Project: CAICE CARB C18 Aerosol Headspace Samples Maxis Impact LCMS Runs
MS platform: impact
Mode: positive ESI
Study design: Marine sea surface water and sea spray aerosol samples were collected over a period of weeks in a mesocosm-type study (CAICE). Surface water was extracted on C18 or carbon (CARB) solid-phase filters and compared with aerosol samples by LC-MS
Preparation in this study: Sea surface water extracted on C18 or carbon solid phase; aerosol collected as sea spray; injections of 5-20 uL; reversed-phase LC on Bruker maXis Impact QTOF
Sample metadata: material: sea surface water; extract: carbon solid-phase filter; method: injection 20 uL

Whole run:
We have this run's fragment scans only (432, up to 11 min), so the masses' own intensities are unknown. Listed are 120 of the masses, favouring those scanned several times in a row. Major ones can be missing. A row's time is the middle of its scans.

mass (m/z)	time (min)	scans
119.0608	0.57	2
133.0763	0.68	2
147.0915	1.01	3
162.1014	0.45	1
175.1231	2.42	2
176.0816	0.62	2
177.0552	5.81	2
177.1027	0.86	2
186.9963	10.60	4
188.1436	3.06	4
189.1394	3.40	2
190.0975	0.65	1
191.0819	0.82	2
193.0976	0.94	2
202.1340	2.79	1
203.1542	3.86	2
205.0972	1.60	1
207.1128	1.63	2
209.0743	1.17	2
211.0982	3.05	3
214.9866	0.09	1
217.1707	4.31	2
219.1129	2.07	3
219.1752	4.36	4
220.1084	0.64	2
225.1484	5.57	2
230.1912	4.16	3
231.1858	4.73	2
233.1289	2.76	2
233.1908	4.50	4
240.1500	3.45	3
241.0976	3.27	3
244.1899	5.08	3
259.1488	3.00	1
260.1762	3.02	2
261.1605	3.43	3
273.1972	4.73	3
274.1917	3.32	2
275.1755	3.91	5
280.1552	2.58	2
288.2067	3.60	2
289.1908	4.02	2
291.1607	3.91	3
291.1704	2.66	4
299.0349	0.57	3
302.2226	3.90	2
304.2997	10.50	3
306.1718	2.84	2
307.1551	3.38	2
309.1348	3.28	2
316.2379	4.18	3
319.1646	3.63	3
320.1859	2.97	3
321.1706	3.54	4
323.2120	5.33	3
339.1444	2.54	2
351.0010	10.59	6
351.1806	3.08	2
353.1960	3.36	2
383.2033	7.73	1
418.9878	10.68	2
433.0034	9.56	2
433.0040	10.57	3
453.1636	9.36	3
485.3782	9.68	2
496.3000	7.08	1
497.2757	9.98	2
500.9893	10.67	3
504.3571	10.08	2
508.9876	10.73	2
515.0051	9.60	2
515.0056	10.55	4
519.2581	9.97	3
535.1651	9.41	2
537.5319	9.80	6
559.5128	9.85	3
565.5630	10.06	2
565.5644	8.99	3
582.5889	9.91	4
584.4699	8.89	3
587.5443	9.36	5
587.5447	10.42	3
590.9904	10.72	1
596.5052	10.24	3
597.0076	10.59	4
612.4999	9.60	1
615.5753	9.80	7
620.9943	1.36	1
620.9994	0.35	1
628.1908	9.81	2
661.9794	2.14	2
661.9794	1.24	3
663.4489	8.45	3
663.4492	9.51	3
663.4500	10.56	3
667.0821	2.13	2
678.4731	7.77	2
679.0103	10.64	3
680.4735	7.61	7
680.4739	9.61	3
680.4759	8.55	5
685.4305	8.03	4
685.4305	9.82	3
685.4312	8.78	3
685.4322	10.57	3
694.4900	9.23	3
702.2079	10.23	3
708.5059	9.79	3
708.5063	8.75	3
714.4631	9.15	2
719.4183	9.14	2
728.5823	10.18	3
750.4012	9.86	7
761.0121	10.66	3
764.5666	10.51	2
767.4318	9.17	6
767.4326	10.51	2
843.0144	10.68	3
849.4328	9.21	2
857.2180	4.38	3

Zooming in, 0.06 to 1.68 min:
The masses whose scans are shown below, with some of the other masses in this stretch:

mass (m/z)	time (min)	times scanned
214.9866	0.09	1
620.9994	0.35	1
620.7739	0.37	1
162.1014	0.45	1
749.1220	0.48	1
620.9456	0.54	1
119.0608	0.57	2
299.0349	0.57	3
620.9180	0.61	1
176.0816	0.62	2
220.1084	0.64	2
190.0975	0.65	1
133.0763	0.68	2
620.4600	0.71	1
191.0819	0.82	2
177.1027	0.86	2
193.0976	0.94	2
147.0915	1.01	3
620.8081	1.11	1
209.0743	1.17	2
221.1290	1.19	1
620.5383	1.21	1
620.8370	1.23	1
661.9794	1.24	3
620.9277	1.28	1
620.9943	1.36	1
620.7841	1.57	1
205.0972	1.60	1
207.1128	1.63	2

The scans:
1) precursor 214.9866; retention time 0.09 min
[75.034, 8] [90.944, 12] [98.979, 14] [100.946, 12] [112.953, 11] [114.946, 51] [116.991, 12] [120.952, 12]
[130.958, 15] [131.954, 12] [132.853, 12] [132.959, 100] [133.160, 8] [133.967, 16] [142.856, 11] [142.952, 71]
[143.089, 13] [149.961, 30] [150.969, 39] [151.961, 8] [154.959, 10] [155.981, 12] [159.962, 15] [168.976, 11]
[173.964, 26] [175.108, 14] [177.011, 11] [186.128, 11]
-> Likely inorganic or metal-containing ion. A better scan would help confirm this.

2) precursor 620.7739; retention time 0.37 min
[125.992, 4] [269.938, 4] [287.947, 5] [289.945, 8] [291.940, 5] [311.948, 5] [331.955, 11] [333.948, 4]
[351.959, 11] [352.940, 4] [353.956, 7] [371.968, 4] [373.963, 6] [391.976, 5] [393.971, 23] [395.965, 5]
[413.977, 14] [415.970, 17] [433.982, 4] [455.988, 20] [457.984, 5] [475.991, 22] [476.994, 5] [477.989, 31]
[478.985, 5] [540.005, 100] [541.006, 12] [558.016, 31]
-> Likely inorganic or metal-containing ion.

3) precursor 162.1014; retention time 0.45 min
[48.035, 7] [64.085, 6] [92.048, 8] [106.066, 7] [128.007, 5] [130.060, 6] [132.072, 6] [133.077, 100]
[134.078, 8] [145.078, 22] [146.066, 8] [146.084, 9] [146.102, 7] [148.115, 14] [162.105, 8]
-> Likely formula C9H11N3 ([M+H]+, ion C9H12N3+). A better scan would help confirm this.
Peaks:
  133.077 C8H9N2+ (CH3N lost)
  106.066 C7H8N+ (C2H4N2 lost)
  92.048 C6H6N+ (C3H6N2 lost)

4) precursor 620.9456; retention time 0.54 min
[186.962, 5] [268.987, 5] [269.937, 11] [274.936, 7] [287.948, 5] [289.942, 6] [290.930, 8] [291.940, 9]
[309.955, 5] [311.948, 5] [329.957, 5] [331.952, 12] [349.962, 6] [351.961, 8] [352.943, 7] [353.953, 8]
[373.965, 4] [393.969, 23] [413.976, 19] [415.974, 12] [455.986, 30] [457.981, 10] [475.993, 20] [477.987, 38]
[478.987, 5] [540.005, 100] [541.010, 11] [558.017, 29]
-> Likely inorganic or metal-containing ion.

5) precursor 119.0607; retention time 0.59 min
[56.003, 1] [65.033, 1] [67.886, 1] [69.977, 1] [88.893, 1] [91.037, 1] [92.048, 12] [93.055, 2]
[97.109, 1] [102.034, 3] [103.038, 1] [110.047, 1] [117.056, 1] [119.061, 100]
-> Likely formula C7H6N2 ([M+H]+, ion C7H7N2+). A better scan would help confirm this.
Peaks:
  102.034 C7H4N+ (NH3 lost)
  92.048 C6H6N+ (HCN lost)

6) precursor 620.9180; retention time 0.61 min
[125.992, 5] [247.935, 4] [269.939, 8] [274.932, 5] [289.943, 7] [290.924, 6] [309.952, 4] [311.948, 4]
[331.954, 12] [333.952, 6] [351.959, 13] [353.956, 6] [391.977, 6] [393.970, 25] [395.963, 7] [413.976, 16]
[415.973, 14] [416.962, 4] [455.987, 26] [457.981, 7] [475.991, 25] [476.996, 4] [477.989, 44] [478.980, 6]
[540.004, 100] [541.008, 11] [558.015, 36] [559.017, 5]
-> Likely inorganic or metal-containing ion.

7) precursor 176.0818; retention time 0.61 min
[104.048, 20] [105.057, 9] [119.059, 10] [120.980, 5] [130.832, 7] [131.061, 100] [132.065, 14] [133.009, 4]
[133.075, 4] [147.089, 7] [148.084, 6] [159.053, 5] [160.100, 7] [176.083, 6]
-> Likely formula C9H9N3O ([M+H]+, ion C9H10N3O+).
Peaks:
  176.083 C9H10N3O+ precursor
  133.075 C8H9N2+ (HNCO lost)
  131.061 C8H7N2+ (CH3NO lost)
  119.059 C7H7N2+ (C2H3NO lost)
  104.048 C7H6N+ (C2H4N2O lost)
Chance of each structure for C9H9N3O [M+H]+:
  N-(1H-benzimidazol-2-ylmethyl)formamide, O=CNCc1nc2ccccc2[nH]1 (0.45)
  N-(2H-quinazolin-3-yl)formamide, O=CNN1C=c2ccccc2=NC1 (0.04)
  something else (0.51)

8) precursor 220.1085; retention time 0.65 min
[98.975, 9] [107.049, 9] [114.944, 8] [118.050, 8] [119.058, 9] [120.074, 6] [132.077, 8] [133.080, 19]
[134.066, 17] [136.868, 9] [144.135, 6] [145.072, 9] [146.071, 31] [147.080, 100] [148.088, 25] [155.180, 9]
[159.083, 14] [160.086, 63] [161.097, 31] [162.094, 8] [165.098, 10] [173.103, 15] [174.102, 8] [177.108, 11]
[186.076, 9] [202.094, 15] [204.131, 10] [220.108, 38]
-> Best ion formula, uncertain: C11H14N3O2+.
Peaks:
  220.108 C11H14N3O2+ precursor
  174.102 C10H12N3+ (CH2O2 lost)
  160.086 C9H10N3+ (C2H4O2 lost)
  147.080 C10H11O+ (CH3N3O lost)
  146.071 C8H8N3+ (C3H6O2 lost)
  132.077 C4H10N3O2+ (C7H4 lost)
  107.049 C7H7O+

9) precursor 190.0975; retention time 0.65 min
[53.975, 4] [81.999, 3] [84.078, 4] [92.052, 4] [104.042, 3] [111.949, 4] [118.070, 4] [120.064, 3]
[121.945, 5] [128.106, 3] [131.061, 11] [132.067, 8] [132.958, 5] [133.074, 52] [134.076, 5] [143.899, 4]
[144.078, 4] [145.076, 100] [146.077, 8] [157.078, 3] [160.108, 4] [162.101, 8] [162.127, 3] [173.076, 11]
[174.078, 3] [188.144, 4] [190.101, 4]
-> Likely formula C10H11N3O ([M+H]+, ion C10H12N3O+). A better scan would help confirm this.
Peaks:
  162.101 C9H12N3+ (CO lost)
  145.076 C9H9N2+ (CH3NO lost)
  133.074 C8H9N2+ (C2H3NO lost)
  131.061 C8H7N2+ (C2H5NO lost)

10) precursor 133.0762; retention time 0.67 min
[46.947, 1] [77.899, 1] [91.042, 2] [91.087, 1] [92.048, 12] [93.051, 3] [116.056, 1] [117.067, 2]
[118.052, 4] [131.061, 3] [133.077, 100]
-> The ion is C8H9N2+.
Peaks:
  133.077 C8H9N2+ precursor
  92.048 C6H6N+ (C2H3N lost)

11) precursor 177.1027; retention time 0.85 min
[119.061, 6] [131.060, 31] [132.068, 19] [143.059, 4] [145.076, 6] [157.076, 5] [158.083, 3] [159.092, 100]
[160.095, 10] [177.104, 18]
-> Likely formula C10H12N2O ([M+H]+, ion C10H13N2O+). A better scan would help confirm this.
Peaks:
  177.104 C10H13N2O+ precursor
  159.092 C10H11N2+ (H2O lost)
  145.076 C9H9N2+ (CH4O lost)
  131.060 C8H7N2+ (C2H6O lost)
  119.061 C7H7N2+ (C3H6O lost)
Chance of each structure for C10H12N2O [M+H]+:
  3-(1H-benzimidazol-2-yl)propan-1-ol, OCCCc1nc2ccccc2[nH]1 (0.32)
  something else (0.68)

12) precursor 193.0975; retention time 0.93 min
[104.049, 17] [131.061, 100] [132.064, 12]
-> Best ion formula, uncertain: C10H13N2O2+. A better scan would help confirm this.
Peaks:
  131.061 C8H7N2+ (C2H6O2 lost)
  104.049 C7H6N+ (C3H7NO2 lost)

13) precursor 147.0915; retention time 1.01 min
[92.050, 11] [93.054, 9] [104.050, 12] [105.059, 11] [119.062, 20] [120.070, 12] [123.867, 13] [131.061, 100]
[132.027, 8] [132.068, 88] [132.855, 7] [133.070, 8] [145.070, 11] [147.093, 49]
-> Tentatively 2-Ethylbenzimidazole, CCc1nc2ccccc2[nH]1 (C9H10N2, [M+H]+).
Peaks:
  147.093 C9H11N2+ precursor
  131.061 C8H7N2+ (CH4 lost)
  119.062 C7H7N2+ (C2H4 lost)
  104.050 C7H6N+ (C2H5N lost)
  92.050 C6H6N+ (C3H5N lost)
Chance of each structure for C9H10N2 [M+H]+:
  2-Ethylbenzimidazole, CCc1nc2ccccc2[nH]1 (0.62)
  something else (0.38)

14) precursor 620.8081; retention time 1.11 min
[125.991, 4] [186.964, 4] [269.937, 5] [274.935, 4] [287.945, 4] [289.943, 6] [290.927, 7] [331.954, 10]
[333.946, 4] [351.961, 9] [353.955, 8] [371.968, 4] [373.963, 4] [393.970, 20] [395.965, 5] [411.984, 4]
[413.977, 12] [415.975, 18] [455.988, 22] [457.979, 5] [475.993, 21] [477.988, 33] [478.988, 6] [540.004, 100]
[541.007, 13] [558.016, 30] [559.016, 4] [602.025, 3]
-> Likely inorganic or metal-containing ion.

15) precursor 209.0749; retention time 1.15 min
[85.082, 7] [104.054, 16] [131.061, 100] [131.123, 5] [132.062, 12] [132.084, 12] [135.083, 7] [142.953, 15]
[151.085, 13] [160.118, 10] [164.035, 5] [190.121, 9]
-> Tentative formulas, best first: C10H13N2OS+ 0.11.

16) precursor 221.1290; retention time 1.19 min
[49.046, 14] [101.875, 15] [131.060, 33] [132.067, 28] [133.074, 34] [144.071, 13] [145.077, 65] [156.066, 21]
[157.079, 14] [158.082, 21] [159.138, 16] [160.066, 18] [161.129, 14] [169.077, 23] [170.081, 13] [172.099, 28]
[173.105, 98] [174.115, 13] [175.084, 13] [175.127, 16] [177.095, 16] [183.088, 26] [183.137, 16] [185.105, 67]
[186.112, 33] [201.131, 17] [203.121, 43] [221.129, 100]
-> Best ion formula, uncertain: C12H17N2O2+.

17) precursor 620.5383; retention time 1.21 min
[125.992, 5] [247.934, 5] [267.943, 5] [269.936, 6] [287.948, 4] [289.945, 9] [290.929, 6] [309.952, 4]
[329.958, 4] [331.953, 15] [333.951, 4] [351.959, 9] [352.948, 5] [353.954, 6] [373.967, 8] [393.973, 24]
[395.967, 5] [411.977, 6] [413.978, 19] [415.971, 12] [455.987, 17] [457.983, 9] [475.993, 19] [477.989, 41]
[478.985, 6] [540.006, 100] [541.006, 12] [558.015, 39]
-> Likely inorganic or metal-containing ion.

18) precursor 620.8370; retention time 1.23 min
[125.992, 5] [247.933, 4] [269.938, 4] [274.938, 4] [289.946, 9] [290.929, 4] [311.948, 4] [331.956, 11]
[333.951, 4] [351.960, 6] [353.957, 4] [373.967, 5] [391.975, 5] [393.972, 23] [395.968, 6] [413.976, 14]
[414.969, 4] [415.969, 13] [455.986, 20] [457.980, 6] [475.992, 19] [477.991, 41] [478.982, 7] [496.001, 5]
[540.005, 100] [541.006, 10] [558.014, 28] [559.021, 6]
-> Likely inorganic or metal-containing ion.

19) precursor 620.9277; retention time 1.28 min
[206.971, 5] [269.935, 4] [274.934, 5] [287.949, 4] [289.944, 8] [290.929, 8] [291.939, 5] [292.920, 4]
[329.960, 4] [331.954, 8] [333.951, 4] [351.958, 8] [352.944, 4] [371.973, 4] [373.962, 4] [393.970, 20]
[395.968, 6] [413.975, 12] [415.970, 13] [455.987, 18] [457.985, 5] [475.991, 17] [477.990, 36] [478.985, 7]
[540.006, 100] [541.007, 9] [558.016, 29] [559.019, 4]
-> Likely inorganic or metal-containing ion.

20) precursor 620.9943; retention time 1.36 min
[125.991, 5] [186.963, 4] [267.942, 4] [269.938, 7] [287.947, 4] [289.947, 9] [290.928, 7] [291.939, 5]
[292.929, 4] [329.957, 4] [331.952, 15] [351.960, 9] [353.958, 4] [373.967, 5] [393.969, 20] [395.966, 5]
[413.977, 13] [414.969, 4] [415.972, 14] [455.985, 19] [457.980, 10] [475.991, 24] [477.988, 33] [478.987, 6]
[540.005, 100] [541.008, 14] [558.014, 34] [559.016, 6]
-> Likely inorganic or metal-containing ion.

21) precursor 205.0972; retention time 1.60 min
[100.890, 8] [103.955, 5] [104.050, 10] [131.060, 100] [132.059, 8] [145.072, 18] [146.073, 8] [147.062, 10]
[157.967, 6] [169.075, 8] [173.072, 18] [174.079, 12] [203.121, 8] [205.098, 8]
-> Likely formula C11H12N2O2 ([M+H]+, ion C11H13N2O2+).
Peaks:
  205.098 C11H13N2O2+ precursor
  173.072 C10H9N2O+ (CH4O lost)
  169.075 C11H9N2+ (2 H2O lost)
  131.060 C8H7N2+ (C3H6O2 lost)
  104.050 C7H6N+

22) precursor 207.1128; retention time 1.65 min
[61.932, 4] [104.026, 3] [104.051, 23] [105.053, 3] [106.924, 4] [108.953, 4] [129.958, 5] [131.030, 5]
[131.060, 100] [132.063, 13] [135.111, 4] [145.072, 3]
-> Likely formula C11H14N2O2 ([M+H]+, ion C11H15N2O2+). A better scan would help confirm this.
Peaks:
  131.060 C8H7N2+ (C3H8O2 lost)
  104.051 C7H6N+

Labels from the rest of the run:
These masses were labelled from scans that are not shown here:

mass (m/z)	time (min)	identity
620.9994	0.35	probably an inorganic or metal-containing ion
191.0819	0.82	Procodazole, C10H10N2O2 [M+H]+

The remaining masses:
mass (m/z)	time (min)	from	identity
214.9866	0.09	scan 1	probably an inorganic or metal-containing ion
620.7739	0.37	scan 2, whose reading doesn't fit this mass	no label
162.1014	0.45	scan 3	probably C9H11N3 [M+H]+
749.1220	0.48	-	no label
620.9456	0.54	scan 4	probably an inorganic or metal-containing ion
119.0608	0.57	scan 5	probably C7H6N2 [M+H]+
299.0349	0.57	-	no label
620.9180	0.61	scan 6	probably an inorganic or metal-containing ion
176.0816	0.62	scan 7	probably C9H9N3O [M+H]+
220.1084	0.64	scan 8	tentatively C11H14N3O2+
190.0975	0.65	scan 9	probably C10H11N3O [M+H]+
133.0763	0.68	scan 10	C8H9N2+
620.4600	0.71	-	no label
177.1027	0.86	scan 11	probably C10H12N2O [M+H]+
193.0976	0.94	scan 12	tentatively C10H13N2O2+
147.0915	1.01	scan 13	tentatively 2-Ethylbenzimidazole, C9H10N2 [M+H]+
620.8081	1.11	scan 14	probably an inorganic or metal-containing ion
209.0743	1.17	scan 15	no label
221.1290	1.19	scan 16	tentatively C12H17N2O2+
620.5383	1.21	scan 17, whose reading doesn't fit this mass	no label
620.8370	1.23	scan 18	probably an inorganic or metal-containing ion
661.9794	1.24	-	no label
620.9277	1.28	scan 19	probably an inorganic or metal-containing ion
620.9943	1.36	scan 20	probably an inorganic or metal-containing ion
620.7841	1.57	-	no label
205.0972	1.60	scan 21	probably C11H12N2O2 [M+H]+
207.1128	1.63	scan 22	probably C11H14N2O2 [M+H]+